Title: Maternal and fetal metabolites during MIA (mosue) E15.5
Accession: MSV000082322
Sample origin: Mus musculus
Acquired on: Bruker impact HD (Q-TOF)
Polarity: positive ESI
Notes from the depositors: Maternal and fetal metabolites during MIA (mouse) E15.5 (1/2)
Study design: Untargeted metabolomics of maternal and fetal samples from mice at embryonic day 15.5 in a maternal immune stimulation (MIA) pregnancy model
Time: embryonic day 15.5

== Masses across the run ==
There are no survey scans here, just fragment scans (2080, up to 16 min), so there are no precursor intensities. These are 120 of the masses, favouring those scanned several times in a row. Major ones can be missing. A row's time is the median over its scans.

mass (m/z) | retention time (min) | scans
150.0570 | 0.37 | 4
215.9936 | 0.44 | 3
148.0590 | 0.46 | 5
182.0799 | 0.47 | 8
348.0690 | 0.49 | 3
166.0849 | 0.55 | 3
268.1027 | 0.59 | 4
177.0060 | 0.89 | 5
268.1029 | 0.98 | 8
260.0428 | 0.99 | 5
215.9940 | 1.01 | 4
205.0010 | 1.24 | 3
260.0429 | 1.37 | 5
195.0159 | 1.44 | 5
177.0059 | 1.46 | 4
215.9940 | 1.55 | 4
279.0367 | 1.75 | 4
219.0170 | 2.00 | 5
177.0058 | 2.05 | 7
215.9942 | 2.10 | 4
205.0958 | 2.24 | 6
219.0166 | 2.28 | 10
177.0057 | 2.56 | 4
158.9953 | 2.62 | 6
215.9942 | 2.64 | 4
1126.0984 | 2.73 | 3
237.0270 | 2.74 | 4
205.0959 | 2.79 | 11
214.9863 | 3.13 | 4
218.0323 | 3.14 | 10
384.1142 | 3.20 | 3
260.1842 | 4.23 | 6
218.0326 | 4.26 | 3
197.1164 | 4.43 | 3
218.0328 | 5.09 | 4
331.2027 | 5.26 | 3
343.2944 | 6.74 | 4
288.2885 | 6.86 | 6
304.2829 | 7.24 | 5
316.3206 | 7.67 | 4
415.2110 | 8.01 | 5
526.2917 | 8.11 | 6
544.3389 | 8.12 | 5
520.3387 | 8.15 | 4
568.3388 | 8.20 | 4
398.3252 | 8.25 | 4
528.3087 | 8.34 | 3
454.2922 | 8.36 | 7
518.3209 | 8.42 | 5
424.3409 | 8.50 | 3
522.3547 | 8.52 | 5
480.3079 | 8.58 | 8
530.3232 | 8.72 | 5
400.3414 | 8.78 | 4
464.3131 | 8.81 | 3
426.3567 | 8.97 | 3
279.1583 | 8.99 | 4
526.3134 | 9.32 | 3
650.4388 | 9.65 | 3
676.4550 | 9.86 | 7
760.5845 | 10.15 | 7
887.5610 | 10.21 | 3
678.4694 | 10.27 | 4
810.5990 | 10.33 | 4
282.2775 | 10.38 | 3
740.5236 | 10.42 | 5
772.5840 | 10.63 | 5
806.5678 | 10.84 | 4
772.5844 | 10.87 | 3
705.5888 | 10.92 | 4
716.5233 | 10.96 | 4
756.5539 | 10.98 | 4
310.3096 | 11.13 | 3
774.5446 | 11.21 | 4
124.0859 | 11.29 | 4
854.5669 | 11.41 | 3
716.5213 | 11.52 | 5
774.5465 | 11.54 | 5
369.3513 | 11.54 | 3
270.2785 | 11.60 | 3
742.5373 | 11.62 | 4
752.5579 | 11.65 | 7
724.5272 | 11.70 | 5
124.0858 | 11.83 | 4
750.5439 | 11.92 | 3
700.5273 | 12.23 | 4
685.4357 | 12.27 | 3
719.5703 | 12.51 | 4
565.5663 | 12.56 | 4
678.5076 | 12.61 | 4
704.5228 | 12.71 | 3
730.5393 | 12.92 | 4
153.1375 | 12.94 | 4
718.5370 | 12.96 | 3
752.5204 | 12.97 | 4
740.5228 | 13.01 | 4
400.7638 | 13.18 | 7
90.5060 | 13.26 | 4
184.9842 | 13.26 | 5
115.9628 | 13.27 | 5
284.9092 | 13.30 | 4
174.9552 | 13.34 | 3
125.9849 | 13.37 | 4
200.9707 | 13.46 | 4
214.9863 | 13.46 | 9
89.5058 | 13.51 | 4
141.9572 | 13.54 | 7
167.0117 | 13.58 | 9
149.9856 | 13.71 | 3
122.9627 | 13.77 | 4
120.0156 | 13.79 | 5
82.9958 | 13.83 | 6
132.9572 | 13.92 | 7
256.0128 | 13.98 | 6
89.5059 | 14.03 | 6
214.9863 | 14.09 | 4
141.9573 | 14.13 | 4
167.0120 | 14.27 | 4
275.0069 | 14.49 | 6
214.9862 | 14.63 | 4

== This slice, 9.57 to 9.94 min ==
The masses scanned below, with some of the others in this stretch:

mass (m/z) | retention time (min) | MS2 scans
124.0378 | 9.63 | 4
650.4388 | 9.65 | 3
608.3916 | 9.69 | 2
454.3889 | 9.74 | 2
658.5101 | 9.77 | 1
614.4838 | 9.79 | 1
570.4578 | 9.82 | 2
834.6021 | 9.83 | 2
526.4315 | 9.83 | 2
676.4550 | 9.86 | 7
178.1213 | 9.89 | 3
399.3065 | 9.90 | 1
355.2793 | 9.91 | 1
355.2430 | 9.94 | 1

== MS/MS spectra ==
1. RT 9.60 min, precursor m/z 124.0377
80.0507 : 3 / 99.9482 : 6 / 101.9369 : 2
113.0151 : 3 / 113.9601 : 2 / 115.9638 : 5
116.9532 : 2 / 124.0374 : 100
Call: Reads as inorganic or metal-containing ion. This scan alone may not settle the call.

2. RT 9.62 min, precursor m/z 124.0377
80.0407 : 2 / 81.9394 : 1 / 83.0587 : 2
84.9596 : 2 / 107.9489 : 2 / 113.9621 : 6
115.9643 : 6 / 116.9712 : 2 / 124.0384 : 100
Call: Reads as inorganic or metal-containing ion. This scan alone may not settle the call.

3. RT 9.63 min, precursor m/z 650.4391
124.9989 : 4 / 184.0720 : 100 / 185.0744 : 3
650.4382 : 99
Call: A weak lead: PC 25:1;O, C33H64NO9P, [M+H]+. This scan alone may not settle the call.
Peak formulas, by exact mass:
- 184.0720 C5H15NO4P+
- 650.4382 precursor

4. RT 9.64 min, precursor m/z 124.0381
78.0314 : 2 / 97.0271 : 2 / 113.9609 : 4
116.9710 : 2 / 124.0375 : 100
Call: Reads as inorganic or metal-containing ion. This scan alone may not settle the call.

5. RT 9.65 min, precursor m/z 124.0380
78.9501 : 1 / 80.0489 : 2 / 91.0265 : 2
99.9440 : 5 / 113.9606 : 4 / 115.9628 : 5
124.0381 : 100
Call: Reads as inorganic or metal-containing ion. This scan alone may not settle the call.

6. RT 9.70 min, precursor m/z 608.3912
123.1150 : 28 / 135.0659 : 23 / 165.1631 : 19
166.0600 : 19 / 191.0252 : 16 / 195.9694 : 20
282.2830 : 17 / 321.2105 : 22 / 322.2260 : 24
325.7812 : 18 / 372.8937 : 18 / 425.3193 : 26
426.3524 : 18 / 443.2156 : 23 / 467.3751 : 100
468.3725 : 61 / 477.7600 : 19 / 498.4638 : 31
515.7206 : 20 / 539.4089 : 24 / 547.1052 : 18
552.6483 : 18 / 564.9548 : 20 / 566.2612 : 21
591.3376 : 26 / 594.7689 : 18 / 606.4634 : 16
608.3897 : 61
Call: Tentative composition C30H59NO9P+. This scan alone may not settle the call.

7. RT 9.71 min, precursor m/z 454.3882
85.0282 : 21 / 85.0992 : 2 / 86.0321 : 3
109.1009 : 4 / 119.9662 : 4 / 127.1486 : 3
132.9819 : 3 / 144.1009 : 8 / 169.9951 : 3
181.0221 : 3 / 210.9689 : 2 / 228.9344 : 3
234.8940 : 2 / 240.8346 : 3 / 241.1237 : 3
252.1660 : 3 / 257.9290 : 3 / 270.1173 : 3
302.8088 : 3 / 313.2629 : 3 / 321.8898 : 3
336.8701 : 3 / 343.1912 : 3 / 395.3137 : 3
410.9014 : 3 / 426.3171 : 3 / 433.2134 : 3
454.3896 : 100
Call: Level 3: CAR 20:1 | C27H51NO4 | [M+H]+. The chain is known only by its carbons and double bonds.
Peak formulas, by exact mass:
- 85.0282 C4H5O2+
- 109.1009 C8H13+
- 144.1009 C7H14NO2+
- 395.3137 C24H43O4+ (loss of C3H9N)
- 454.3896 precursor

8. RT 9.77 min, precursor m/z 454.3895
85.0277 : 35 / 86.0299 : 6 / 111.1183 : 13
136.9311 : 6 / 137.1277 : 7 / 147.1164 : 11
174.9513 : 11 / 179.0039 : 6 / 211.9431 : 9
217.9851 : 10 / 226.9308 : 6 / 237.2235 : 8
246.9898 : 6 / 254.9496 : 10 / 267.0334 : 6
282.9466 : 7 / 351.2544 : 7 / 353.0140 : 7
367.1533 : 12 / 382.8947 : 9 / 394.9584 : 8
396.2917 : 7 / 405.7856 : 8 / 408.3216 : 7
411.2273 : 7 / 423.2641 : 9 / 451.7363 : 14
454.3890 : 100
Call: Tentative composition C27H52NO4+. This scan alone may not settle the call.

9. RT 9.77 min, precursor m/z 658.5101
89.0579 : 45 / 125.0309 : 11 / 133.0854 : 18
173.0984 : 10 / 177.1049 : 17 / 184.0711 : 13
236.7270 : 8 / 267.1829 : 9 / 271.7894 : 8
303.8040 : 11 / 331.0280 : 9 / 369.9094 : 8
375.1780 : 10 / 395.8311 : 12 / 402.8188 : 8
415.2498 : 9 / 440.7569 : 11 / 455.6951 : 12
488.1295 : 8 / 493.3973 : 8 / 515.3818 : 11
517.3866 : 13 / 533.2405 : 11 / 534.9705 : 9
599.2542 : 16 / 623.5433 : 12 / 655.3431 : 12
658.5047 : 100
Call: Tentative composition C33H72NO11+.

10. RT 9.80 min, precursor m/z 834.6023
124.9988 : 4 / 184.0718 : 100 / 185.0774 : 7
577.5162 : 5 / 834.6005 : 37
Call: Lipid: PC 40:6 (C48H84NO8P, [M+H]+).
Peak formulas, by exact mass:
- 124.9988 C2H6O4P+
- 184.0718 C5H15NO4P+
- 577.5162 C37H69O4+
- 834.6005 precursor

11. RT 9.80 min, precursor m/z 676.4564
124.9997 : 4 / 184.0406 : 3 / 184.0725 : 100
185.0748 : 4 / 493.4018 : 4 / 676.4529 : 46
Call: Ion C35H67NO9P+, likely [M+H]+ of C35H66NO9P; structure open. Class: Glycerophospholipids. This scan alone may not settle the call.
Peak formulas, by exact mass:
- 124.9997 C2H6O4P+
- 184.0725 C5H15NO4P+
- 676.4529 precursor

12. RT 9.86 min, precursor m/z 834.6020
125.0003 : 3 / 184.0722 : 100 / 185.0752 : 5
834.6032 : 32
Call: Fragments are those of a phosphatidylcholine. Mass fits PC 40:6, C48H84NO8P, as [M+H]+.
Peak formulas, by exact mass:
- 184.0722 C5H15NO4P+
- 834.6032 precursor

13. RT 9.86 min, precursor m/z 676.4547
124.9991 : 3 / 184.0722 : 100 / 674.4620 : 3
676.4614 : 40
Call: A weak lead: PS O-29:2, C35H66NO9P, [M+H]+.
Peak formulas, by exact mass:
- 184.0722 C5H15NO4P+

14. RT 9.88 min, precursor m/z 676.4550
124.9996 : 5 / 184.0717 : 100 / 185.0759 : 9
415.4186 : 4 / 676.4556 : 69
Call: Ion C35H67NO9P+, likely [M+H]+ of C35H66NO9P; structure open. Class: Glycerophospholipids.
Peak formulas, by exact mass:
- 124.9996 C2H6O4P+
- 184.0717 C5H15NO4P+
- 676.4556 precursor

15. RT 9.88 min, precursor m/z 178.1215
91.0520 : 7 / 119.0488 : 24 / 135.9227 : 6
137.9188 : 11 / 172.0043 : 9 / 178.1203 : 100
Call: Tentative composition C11H16NO+.

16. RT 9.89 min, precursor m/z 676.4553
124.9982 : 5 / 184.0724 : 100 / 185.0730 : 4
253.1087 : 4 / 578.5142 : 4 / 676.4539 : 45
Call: Ion C35H67NO9P+, likely [M+H]+ of C35H66NO9P; structure open. Class: Glycerophospholipids.
Peak formulas, by exact mass:
- 124.9982 C2H6O4P+
- 184.0724 C5H15NO4P+
- 676.4539 precursor

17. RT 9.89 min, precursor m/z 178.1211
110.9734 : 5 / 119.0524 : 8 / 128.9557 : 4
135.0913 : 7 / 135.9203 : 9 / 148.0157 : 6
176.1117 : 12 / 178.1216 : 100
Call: Tentative composition C11H16NO+. This scan alone may not settle the call.

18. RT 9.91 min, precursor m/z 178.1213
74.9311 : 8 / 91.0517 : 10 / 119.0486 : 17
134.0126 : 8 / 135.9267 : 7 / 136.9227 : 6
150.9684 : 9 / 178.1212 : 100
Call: Tentative composition C11H16NO+. This scan alone may not settle the call.

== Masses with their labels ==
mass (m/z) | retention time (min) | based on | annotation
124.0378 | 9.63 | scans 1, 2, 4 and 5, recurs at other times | probably an inorganic or metal-containing ion (perhaps background, or a peak's tail)
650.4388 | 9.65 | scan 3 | tentatively PC 25:1;O, C33H64NO9P [M+H]+
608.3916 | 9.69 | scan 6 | tentatively C30H59NO9P+
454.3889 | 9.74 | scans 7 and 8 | CAR 20:1, C27H51NO4 [M+H]+
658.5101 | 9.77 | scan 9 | tentatively C33H72NO11+
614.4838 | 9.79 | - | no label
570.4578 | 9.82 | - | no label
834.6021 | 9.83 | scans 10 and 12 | PC 40:6, C48H84NO8P [M+H]+
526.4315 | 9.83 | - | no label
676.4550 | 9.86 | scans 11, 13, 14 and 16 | tentatively PS O-29:2, C35H66NO9P [M+H]+
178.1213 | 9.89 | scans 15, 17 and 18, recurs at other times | tentatively C11H16NO+ (perhaps background, or a peak's tail)
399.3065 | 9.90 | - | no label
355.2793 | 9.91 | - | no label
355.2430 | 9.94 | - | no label